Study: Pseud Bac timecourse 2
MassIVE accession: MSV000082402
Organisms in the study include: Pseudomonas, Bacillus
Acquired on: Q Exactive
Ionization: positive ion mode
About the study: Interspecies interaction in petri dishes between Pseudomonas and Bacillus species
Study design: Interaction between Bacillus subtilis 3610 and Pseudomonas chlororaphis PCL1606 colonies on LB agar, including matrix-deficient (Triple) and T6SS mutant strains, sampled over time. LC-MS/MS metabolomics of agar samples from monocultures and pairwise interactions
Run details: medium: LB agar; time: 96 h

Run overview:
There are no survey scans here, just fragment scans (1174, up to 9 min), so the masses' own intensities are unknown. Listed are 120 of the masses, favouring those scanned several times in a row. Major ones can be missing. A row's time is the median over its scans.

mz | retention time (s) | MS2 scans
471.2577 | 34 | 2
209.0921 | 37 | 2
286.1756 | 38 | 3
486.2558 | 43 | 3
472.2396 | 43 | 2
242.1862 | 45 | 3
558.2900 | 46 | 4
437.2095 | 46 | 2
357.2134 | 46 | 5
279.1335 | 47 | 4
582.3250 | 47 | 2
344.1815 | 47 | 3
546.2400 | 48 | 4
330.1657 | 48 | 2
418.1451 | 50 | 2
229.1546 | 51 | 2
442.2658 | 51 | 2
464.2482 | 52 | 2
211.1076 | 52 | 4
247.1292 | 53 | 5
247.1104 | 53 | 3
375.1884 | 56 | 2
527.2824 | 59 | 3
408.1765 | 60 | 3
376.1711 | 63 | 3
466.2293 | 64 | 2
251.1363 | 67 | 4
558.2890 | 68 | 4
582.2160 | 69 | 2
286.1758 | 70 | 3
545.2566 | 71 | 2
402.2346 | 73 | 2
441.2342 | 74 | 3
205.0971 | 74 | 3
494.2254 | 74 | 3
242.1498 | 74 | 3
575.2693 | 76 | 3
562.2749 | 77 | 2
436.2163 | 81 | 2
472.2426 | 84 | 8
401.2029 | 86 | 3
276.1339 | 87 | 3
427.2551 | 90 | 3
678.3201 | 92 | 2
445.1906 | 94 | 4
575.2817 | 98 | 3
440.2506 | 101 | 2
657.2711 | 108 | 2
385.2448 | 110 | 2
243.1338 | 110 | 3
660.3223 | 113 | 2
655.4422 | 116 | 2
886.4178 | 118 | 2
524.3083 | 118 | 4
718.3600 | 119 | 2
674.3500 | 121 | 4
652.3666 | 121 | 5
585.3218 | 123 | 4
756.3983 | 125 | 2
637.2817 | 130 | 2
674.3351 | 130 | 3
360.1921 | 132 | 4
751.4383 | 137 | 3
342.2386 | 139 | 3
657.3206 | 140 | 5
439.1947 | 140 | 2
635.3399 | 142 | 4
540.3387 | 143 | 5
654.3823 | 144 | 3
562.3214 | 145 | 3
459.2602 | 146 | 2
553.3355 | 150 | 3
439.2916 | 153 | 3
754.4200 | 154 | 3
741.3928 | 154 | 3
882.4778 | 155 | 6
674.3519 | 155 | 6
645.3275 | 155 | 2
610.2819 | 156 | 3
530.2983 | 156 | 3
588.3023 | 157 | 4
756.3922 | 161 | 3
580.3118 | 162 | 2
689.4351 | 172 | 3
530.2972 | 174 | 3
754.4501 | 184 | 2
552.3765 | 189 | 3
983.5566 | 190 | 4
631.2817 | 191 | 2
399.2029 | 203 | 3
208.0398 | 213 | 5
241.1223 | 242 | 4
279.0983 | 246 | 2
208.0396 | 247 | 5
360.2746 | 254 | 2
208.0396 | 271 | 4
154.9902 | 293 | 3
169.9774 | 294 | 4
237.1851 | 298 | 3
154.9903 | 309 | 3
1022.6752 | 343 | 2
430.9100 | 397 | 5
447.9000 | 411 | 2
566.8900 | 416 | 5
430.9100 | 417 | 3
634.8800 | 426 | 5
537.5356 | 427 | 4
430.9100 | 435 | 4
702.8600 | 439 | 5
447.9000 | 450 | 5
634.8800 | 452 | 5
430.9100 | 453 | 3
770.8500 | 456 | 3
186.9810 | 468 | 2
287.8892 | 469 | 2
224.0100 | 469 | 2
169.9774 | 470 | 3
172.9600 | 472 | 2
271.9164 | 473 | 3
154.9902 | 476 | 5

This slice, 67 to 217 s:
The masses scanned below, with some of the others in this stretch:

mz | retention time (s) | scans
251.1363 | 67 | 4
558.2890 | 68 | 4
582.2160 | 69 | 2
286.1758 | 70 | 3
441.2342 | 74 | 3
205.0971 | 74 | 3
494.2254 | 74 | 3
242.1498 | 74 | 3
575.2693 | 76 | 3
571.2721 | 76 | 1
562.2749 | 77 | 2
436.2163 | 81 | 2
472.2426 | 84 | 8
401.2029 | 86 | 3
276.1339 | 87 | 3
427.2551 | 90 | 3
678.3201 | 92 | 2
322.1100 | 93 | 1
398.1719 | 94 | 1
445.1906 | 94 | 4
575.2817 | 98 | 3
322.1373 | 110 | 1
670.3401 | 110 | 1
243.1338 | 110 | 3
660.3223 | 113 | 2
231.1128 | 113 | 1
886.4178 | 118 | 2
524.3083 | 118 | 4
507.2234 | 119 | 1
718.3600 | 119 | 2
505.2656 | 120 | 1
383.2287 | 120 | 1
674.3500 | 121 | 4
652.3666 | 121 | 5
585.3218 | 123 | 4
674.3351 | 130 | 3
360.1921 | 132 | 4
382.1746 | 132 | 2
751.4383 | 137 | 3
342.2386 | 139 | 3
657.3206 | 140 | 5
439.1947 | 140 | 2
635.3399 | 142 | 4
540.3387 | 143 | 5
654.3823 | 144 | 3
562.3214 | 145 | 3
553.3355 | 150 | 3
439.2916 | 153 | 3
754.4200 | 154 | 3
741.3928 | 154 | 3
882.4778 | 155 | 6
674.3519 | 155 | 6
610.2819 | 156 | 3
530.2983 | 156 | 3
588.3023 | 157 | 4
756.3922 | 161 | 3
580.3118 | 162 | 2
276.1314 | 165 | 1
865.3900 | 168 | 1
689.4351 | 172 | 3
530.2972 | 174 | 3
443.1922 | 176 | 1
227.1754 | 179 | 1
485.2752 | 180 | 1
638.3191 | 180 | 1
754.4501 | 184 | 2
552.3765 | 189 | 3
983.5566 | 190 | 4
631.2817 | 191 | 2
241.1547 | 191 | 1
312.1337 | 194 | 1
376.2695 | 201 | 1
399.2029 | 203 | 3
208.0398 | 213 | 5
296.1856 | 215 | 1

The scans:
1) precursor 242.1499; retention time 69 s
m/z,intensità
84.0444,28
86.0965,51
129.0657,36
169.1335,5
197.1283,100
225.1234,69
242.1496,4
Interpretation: Tentatively CC(C)CC1NC(=O)C(CCC(N)=O)NC1=O or a related isomer (C11H19N3O3, [M+H]+). Estimated probability 0.64. Likely class: Carboxylic acids and derivatives.
Assigned peaks: 242.1496 precursor | 225.1234 C11H17N2O3+ (loss of NH3) | 197.1283 C10H17N2O2+ (loss of CH3NO) | 169.1335 C9H17N2O+ (loss of C2H3NO2) | 129.0657 C5H9N2O2+ | 86.0965 C5H12N+ | 84.0444 C4H6NO+

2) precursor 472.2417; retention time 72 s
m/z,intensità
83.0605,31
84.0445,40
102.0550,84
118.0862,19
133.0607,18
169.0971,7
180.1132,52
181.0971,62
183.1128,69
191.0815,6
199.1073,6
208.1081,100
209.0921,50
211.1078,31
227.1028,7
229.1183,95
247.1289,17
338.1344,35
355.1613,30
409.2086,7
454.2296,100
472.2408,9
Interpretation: Ion C20H34N5O8+, likely [M+H]+ of C20H33N5O8; structure open. Estimated probability 0.72.
Assigned peaks: 472.2408 precursor | 454.2296 C20H32N5O7+ (loss of H2O) | 409.2086 C19H29N4O6+ (loss of CH5NO2) | 355.1613 C15H23N4O6+ | 338.1344 C15H20N3O6+ | 247.1289 C10H19N2O5+ | 229.1183 C10H17N2O4+ | 227.1028 C10H15N2O4+ | 211.1078 C10H15N2O3+ | 209.0921 C10H13N2O3+ | 208.1081 C10H14N3O2+ | 199.1073 C9H15N2O3+ | 191.0815 C10H11N2O2+ | 183.1128 C9H15N2O2+ | 181.0971 C9H13N2O2+ | 180.1132 C9H14N3O+ | 169.0971 C8H13N2O2+ | 133.0607 C4H9N2O3+ | 118.0862 C5H12NO2+ | 102.0550 C4H8NO2+ | 84.0445 C4H6NO+ | 83.0605 C4H7N2+
Structure candidates for C20H33N5O8 [M+H]+, most likely first: CC(C)C(NC(=O)C(CCC(=O)O)NC(=O)C1CCCN1C(=O)C(N)CCC(N)=O)C(=O)O (in silico) 0.13 | CC(C)C(NC(=O)C(CCC(=O)O)NC(=O)C(CCC(N)=O)NC(=O)C1CCCN1)C(=O)O (in silico) 0.03 | other 0.84

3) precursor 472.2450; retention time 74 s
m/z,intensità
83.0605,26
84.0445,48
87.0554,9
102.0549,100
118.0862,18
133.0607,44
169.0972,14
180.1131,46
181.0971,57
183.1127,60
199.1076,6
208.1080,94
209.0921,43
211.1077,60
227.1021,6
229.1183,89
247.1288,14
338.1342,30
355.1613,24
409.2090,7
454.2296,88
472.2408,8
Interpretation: Tentative formulas, best first: C25H34N3O6+ 0.53. Under C25H34N3O6+: assigned ions: 338.1342 C15H20N3O6+, 247.1288 C10H19N2O5+, 229.1183 C10H17N2O4+, 227.1021 C10H15N2O4+, 211.1077 C10H15N2O3+, 209.0921 C10H13N2O3+, 208.1080 C10H14N3O2+, 199.1076 C9H15N2O3+, 183.1127 C9H15N2O2+, 181.0971 C9H13N2O2+, 180.1131 C9H14N3O+, 169.0972 C8H13N2O2+, 133.0607 C4H9N2O3+, 118.0862 C5H12NO2+, 102.0549 C4H8NO2+, 87.0554 C3H7N2O+, 84.0445 C4H6NO+, 83.0605 C4H7N2+. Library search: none.

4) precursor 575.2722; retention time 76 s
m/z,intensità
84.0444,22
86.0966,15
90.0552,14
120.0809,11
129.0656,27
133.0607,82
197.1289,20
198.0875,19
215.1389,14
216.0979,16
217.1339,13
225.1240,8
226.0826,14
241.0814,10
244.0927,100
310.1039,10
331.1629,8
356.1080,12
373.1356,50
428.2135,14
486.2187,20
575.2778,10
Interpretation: By mass alone: 129.0656 C5H9N2O2+, 120.0809 C8H10N+, 90.0552 C3H8NO2+, 86.0966 C5H12N+, 84.0444 C4H6NO+. Formula: undetermined. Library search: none.

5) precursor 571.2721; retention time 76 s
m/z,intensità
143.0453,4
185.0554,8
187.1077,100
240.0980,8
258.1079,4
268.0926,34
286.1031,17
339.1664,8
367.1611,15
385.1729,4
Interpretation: Ion C24H39N6O10+, likely [M+H]+ of C24H38N6O10; structure open. Estimated probability 0.83.
Assigned peaks: 286.1031 C11H16N3O6+ | 268.0926 C11H14N3O5+ | 258.1079 C10H16N3O5+ | 240.0980 C10H14N3O4+ | 187.1077 C8H15N2O3+ | 185.0554 C7H9N2O4+

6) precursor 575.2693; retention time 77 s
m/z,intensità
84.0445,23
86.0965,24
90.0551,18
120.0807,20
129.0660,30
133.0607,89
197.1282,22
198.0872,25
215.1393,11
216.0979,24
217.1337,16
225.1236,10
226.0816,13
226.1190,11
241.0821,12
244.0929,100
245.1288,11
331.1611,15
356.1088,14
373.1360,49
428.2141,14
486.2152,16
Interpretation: Ion C23H39N6O11+, likely [M+H]+ of C23H38N6O11; structure open. This scan alone may not settle the call. Estimated probability 0.79.
Assigned peaks: 373.1360 C14H21N4O8+ | 356.1088 C14H18N3O8+ | 245.1288 C14H17N2O2+ | 244.0929 C9H14N3O5+ | 241.0821 C10H13N2O5+ | 226.1190 C10H16N3O3+ | 226.0816 C9H12N3O4+ | 225.1236 C11H17N2O3+ | 217.1337 C13H17N2O+ | 216.0979 C8H14N3O4+ | 215.1393 C10H19N2O3+ | 198.0872 C8H12N3O3+ | 197.1282 C10H17N2O2+ | 133.0607 C4H9N2O3+ | 129.0660 C5H9N2O2+ | 120.0807 C8H10N+ | 90.0551 C3H8NO2+ | 86.0965 C5H12N+ | 84.0445 C4H6NO+

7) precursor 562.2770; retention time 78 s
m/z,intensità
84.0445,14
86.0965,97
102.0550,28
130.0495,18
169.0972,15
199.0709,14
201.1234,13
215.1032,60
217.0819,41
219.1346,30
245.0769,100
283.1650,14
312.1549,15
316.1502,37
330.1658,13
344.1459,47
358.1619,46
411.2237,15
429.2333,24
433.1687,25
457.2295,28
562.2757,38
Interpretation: By mass alone: 169.0972 C8H13N2O2+, 130.0495 C5H8NO3+, 102.0550 C4H8NO2+, 86.0965 C5H12N+, 84.0445 C4H6NO+. Tentative formulas, best first: C28H40N3O9+ 0.17. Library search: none.

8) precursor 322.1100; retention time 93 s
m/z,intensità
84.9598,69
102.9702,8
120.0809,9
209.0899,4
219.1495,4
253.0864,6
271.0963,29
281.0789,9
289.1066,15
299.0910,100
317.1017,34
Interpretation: Reads as calcium adduct ion (CaC13H20N3O4+). Estimated probability 0.53.

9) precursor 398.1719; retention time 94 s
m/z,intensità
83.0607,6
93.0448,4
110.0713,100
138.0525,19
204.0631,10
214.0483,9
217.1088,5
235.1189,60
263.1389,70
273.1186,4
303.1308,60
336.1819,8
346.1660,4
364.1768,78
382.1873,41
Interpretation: Ion C16H29N3NaO5S+, likely [M+Na]+ of C16H29N3O5S; structure open. This scan alone may not settle the call. Estimated probability 0.90.
Assigned peaks: 263.1389 C14H19N2O3+ | 204.0631 C9H11NNaO3+ | 138.0525 C5H9NNaO2+ | 110.0713 C5H8N3+ | 93.0448 C5H5N2+ | 83.0607 C4H7N2+
Structure candidates for C16H29N3O5S [M+Na]+, most likely first: CC(C)CC(NC(=O)C1CCCN1C(=O)C(N)CCS(C)=O)C(=O)O (in silico) 0.07 | CCC(C)C(NC(=O)C1CCCN1C(=O)C(N)CCS(C)=O)C(=O)O (in silico) 0.05 | other 0.88

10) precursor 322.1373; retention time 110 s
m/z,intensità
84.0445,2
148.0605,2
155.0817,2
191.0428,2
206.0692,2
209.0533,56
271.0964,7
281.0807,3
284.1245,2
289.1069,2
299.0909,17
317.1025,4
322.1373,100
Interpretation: Ion C13H21N3NaO5+, likely [M+Na]+ of C13H21N3O5; structure open. Estimated probability 0.98.
Assigned peaks: 322.1373 precursor | 284.1245 C12H18N3O5+ (loss of CH3Na) | 209.0533 C7H10N2NaO4+

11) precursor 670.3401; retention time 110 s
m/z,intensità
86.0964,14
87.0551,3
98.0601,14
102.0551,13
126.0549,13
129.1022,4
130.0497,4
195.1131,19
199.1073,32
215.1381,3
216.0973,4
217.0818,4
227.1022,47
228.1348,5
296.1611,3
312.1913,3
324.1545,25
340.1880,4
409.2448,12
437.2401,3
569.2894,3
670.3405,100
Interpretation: Ion C29H48N7O11+, likely [M+H]+ of C29H47N7O11; structure open. Estimated probability 0.94. Likely class: Polypeptides.
Assigned peaks: 670.3405 precursor | 324.1545 C15H22N3O5+ | 312.1913 C15H26N3O4+ | 228.1348 C10H18N3O3+ | 227.1022 C10H15N2O4+ | 217.0818 C8H13N2O5+ | 216.0973 C8H14N3O4+ | 199.1073 C9H15N2O3+ | 195.1131 C10H15N2O2+ | 130.0497 C5H8NO3+ | 129.1022 C6H13N2O+ | 126.0549 C6H8NO2+ | 102.0551 C4H8NO2+ | 98.0601 C5H8NO+ | 87.0551 C3H7N2O+ | 86.0964 C5H12N+

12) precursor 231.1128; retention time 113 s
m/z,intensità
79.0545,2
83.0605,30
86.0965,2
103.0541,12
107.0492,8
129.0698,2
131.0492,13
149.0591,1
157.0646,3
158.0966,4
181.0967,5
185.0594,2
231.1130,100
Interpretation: Ion formula C13H15N2O2+; adduct and structure open. Estimated probability 1.00.
Assigned peaks: 231.1130 precursor | 185.0594 C12H9O2+ (loss of CH6N2) | 181.0967 C9H13N2O2+ (loss of C4H2) | 158.0966 C11H12N+ (loss of C2H3NO2) | 157.0646 C11H9O+ (loss of C2H6N2O) | 131.0492 C9H7O+ | 129.0698 C10H9+ | 107.0492 C7H7O+ | 103.0541 C8H7+ | 83.0605 C4H7N2+ | 79.0545 C6H7+

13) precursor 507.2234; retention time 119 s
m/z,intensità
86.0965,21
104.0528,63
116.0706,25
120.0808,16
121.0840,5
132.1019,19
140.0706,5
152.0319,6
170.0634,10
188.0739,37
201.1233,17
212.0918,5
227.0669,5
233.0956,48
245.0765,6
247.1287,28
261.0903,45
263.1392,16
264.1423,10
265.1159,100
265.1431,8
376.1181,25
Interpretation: By mass alone: 140.0706 C7H10NO2+, 132.1019 C6H14NO2+, 120.0808 C8H10N+, 116.0706 C5H10NO2+, 86.0965 C5H12N+. Formula: undetermined. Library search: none.

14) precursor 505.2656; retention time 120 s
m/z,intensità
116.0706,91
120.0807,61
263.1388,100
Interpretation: Ion formula C25H37N4O7+; adduct and structure open. Estimated probability 1.00.
Assigned peaks: 263.1388 C14H19N2O3+ | 120.0807 C8H10N+ | 116.0706 C5H10NO2+

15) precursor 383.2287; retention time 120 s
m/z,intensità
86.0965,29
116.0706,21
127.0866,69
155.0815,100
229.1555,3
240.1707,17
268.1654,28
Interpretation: Ion C18H31N4O5+, likely [M+H]+ of C18H30N4O5; structure open. Estimated probability 0.98.
Assigned peaks: 268.1654 C13H22N3O3+ | 240.1707 C12H22N3O2+ | 155.0815 C7H11N2O2+ | 127.0866 C6H11N2O+ | 116.0706 C5H10NO2+ | 86.0965 C5H12N+
Structure candidates for C18H30N4O5 [M+H]+, most likely first: CCC(C)C(NC(=O)C1CCCN1C(=O)CN)C(=O)N1CCCC1C(=O)O 0.18 | CC(C)CC(NC(=O)C1CCCN1C(=O)CN)C(=O)N1CCCC1C(=O)O (in silico) 0.08 | other 0.74

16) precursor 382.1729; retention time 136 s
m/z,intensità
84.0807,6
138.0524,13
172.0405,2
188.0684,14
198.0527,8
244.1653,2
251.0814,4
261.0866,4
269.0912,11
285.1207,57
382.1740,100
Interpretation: Ion formula C19H25N3NaO4+; adduct and structure open. May be an in-source fragment. Estimated probability 0.99.
Assigned peaks: 382.1740 precursor | 285.1207 C14H18N2NaO3+ (loss of C5H7NO) | 269.0912 C15H13N2O3+ | 261.0866 C13H13N2O4+ | 244.1653 C11H22N3O3+ | 198.0527 C10H9NNaO2+ | 188.0684 C9H11NNaO2+ | 138.0524 C5H9NNaO2+ | 84.0807 C5H10N+

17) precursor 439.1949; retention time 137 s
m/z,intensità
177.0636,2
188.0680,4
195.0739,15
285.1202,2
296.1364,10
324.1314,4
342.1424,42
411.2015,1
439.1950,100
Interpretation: Ion C21H28N4NaO5+, likely [M+Na]+ of C21H28N4O5; structure open. Estimated probability 1.00.
Assigned peaks: 439.1950 precursor | 342.1424 C16H21N3NaO4+ (loss of C5H7NO) | 324.1314 C16H19N3NaO3+ | 296.1364 C15H19N3NaO2+ | 195.0739 C7H12N2NaO3+ | 188.0680 C9H11NNaO2+ | 177.0636 C7H10N2NaO2+
Structure candidates for C21H28N4O5 [M+Na]+, most likely first: NCC(=O)N1CCCC1C(=O)NC(Cc1ccccc1)C(=O)N1CCCC1C(=O)O (in silico) 0.16 | other 0.84

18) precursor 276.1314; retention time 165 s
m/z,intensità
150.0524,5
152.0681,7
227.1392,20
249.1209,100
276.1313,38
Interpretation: Best ion formula, uncertain: C12H19N3NaO3+. Estimated probability 0.54.
Assigned peaks: 276.1313 precursor | 249.1209 C11H18N2NaO3+ (loss of HCN) | 227.1392 C11H19N2O3+ (loss of CNNa) | 152.0681 C6H11NNaO2+ | 150.0524 C6H9NNaO2+

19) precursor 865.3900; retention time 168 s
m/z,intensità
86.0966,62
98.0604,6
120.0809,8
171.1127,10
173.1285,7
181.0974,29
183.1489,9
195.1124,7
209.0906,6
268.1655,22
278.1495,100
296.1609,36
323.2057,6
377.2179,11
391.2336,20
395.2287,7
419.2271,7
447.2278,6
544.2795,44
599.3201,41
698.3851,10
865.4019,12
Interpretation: By mass alone: 173.1285 C8H17N2O2+, 171.1127 C8H15N2O2+, 120.0809 C8H10N+, 98.0604 C5H8NO+, 86.0966 C5H12N+. Formula: undetermined. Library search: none.

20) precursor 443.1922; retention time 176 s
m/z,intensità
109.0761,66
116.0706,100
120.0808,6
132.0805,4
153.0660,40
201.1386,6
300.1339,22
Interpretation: Ion C22H27N4O6+, likely [M+H]+ of C22H26N4O6; structure open. Estimated probability 0.95. Likely class: Carboxylic acids and derivatives.
Assigned peaks: 300.1339 C16H18N3O3+ | 201.1386 C13H17N2+ | 153.0660 C7H9N2O2+ | 132.0805 C9H10N+ | 120.0808 C8H10N+ | 116.0706 C5H10NO2+ | 109.0761 C6H9N2+

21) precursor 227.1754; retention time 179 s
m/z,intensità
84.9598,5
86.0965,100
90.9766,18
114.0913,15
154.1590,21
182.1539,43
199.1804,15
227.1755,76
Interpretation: Ion C12H23N2O2+, likely [M+H]+ of C12H22N2O2; structure open. Estimated probability 0.97.
Assigned peaks: 227.1755 precursor | 199.1804 C11H23N2O+ (loss of CO) | 182.1539 C11H20NO+ (loss of CH3NO) | 154.1590 C10H20N+ (loss of C2H3NO2) | 114.0913 C6H12NO+ | 86.0965 C5H12N+
Structure candidates for C12H22N2O2 [M+H]+, most likely first: Cyclo(L-leucyl-leucyl), CC(C)CC1NC(=O)C(CC(C)C)NC1=O 0.51 | Cyclo-(Leu-Ile), CCC(C)C1N=C(O)C(CC(C)C)N=C1O 0.04 | other 0.45

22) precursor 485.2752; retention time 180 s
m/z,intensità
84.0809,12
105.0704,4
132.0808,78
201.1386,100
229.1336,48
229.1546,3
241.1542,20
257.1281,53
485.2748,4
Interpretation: Ion formula C26H37N4O5+; adduct and structure open. Estimated probability 0.92.
Assigned peaks: 485.2748 precursor | 257.1281 C15H17N2O2+ | 241.1542 C12H21N2O3+ | 229.1336 C14H17N2O+ | 201.1386 C13H17N2+ | 132.0808 C9H10N+ | 84.0809 C5H10N+

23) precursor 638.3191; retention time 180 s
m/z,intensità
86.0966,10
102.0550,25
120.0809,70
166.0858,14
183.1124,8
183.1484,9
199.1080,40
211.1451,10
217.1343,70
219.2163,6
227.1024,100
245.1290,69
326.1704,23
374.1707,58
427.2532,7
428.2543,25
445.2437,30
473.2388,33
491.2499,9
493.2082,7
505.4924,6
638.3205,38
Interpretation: Ion C33H44N5O8+, likely [M+H]+ of C33H43N5O8; structure open. Estimated probability 0.98.
Assigned peaks: 638.3205 precursor | 493.2082 C26H29N4O6+ | 491.2499 C24H35N4O7+ | 473.2388 C24H33N4O6+ | 445.2437 C23H33N4O5+ | 428.2543 C24H34N3O4+ | 374.1707 C19H24N3O5+ | 326.1704 C15H24N3O5+ | 245.1290 C14H17N2O2+ | 227.1024 C10H15N2O4+ | 217.1343 C13H17N2O+ | 199.1080 C9H15N2O3+ | 183.1484 C10H19N2O+ | 183.1124 C9H15N2O2+ | 166.0858 C9H12NO2+ | 120.0809 C8H10N+ | 102.0550 C4H8NO2+ | 86.0966 C5H12N+

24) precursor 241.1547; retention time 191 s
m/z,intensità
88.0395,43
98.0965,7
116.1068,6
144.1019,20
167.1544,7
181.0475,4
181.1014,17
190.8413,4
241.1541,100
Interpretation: Ion formula C12H21N2O3+; adduct and structure open. Estimated probability 0.99.
Assigned peaks: 241.1541 precursor | 167.1544 C10H19N2+ (loss of C2H2O3) | 144.1019 C7H14NO2+ (loss of C5H7NO) | 116.1068 C6H14NO+ | 98.0965 C6H12N+ | 88.0395 C3H6NO2+

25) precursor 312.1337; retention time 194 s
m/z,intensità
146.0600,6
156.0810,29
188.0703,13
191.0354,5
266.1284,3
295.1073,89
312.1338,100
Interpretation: Ion C17H18N3O3+, likely [M+H]+ of C17H17N3O3; structure open. Estimated probability 0.83.
Assigned peaks: 312.1338 precursor | 295.1073 C17H15N2O3+ (loss of NH3) | 188.0703 C11H10NO2+ | 156.0810 C11H10N+ | 146.0600 C9H8NO+

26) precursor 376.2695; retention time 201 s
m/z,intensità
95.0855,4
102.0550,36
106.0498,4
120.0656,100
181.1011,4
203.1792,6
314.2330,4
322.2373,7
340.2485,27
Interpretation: Ion C19H38NO6+, likely [M+H]+ of C19H37NO6; structure open. Estimated probability 0.96.
Assigned peaks: 340.2485 C19H34NO4+ (loss of 2 H2O) | 322.2373 C19H32NO3+ (loss of 3 H2O) | 203.1792 C15H23+ | 120.0656 C4H10NO3+ | 106.0498 C3H8NO3+ | 102.0550 C4H8NO2+ | 95.0855 C7H11+

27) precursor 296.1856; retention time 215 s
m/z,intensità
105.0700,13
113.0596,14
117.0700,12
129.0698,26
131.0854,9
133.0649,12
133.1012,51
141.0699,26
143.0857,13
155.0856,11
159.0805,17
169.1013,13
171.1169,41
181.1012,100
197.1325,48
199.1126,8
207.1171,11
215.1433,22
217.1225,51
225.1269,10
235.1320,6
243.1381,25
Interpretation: Ion formula C16H26NO4+; adduct and structure open. Estimated probability 0.94.
Assigned peaks: 243.1381 C16H19O2+ (loss of 2 H2O + NH3) | 235.1320 C14H19O3+ (loss of C2H7NO) | 225.1269 C16H17O+ | 217.1225 C14H17O2+ | 215.1433 C15H19O+ | 207.1171 C16H15+ | 199.1126 C14H15O+ | 197.1325 C15H17+ | 181.1012 C14H13+ | 171.1169 C13H15+ | 169.1013 C13H13+ | 159.0805 C11H11O+ | 155.0856 C12H11+ | 143.0857 C11H11+ | 141.0699 C11H9+ | 133.1012 C10H13+ | 133.0649 C9H9O+ | 131.0854 C10H11+ | 129.0698 C10H9+ | 117.0700 C9H9+ | 113.0596 C6H9O2+ | 105.0700 C8H9+

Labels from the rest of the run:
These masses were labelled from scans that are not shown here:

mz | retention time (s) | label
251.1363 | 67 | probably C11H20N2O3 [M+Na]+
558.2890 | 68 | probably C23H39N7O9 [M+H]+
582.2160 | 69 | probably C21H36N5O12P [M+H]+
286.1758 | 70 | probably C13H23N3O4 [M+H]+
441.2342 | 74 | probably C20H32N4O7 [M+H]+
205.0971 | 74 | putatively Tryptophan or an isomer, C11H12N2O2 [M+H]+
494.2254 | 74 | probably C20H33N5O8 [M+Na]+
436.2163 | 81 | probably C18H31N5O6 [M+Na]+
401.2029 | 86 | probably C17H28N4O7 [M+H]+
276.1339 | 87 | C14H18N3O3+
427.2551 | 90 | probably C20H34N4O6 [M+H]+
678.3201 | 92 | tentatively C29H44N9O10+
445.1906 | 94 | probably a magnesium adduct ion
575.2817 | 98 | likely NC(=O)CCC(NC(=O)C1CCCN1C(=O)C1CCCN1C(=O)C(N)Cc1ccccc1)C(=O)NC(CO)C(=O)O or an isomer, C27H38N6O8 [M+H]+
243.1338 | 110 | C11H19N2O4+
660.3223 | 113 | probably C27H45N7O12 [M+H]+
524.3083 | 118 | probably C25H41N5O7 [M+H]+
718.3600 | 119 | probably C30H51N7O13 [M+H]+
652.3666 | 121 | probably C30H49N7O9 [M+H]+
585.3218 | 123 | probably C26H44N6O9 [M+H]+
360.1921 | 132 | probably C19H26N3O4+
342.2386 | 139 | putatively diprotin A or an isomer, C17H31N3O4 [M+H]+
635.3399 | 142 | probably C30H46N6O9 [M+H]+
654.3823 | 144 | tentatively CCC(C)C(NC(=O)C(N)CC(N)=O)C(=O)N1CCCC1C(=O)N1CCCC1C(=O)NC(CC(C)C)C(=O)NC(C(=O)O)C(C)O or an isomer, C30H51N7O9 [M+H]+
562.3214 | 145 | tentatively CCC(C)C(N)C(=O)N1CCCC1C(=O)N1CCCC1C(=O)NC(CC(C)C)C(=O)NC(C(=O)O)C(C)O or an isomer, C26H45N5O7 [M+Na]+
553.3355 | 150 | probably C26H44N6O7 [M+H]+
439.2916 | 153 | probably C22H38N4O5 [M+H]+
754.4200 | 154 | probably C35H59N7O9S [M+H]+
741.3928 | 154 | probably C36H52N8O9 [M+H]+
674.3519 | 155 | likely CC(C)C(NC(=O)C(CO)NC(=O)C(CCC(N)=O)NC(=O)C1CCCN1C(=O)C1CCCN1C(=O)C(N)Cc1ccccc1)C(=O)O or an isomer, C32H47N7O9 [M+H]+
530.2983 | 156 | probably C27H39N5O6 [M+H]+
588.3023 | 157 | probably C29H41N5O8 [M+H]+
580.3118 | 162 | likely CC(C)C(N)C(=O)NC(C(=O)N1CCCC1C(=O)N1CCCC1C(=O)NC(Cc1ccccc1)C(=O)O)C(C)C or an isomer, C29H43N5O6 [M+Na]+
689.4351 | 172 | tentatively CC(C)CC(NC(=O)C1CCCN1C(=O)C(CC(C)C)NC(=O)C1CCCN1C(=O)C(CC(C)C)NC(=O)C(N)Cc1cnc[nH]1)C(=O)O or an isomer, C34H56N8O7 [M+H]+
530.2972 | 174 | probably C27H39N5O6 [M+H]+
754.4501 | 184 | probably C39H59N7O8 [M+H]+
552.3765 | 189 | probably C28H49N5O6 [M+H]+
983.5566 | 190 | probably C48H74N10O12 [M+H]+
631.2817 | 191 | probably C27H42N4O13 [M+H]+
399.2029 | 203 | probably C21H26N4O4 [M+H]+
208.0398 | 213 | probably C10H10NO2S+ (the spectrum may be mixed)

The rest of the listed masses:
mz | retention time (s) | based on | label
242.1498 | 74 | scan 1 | tentatively CC(C)CC1NC(=O)C(CCC(N)=O)NC1=O or an isomer, C11H19N3O3 [M+H]+
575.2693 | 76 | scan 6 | probably C23H38N6O11 [M+H]+
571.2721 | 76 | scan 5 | probably C24H38N6O10 [M+H]+
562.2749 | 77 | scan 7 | unlabelled
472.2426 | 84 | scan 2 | probably C20H33N5O8 [M+H]+
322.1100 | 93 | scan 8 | probably a calcium adduct ion
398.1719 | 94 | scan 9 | probably C16H29N3O5S [M+Na]+
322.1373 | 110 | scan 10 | probably C13H21N3O5 [M+Na]+
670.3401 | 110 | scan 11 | probably C29H47N7O11 [M+H]+
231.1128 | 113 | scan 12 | C13H15N2O2+
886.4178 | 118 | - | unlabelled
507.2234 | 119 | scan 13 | unlabelled
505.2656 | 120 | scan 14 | C25H37N4O7+
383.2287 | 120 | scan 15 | probably C18H30N4O5 [M+H]+
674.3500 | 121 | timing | probably [M+Na]+ of the molecule that gives 652.3666 (C30H49N7O9)
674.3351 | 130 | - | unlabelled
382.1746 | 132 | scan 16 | C19H25N3NaO4+
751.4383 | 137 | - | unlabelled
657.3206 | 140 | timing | probably [M+Na]+ of the molecule that gives 635.3399 (C30H46N6O9)
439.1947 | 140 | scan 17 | probably C21H28N4O5 [M+Na]+
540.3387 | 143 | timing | probably [M+H]+ of the molecule that gives 562.3214 (C26H45N5O7)
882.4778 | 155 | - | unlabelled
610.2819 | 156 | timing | probably [M+Na]+ of the molecule that gives 588.3023 (C29H41N5O8)
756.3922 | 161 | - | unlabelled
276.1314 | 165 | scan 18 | tentatively C12H19N3NaO3+
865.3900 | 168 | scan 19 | unlabelled
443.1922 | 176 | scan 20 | probably C22H26N4O6 [M+H]+
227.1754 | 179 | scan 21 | probably C12H22N2O2 [M+H]+
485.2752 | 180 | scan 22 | C26H37N4O5+
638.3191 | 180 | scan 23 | probably C33H43N5O8 [M+H]+
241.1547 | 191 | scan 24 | C12H21N2O3+
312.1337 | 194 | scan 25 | probably C17H17N3O3 [M+H]+
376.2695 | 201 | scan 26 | probably C19H37NO6 [M+H]+
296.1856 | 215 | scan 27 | C16H26NO4+

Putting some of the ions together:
- At 121 s, 2 masses probably come from one molecule, C30H49N7O9: 652.3666 [M+H]+ and 674.3500 [M+Na]+.
- At 142 s, 2 masses probably come from one molecule, C30H46N6O9: 635.3399 [M+H]+ and 657.3206 [M+Na]+.
- At 145 s, 2 masses probably come from one molecule, tentatively CCC(C)C(N)C(=O)N1CCCC1C(=O)N1CCCC1C(=O)NC(CC(C)C)C(=O)NC(C(=O)O)C(C)O or an isomer (C26H45N5O7): 562.3214 [M+Na]+ and 540.3387 [M+H]+.
- At 157 s, 2 masses probably come from one molecule, C29H41N5O8: 588.3023 [M+H]+ and 610.2819 [M+Na]+.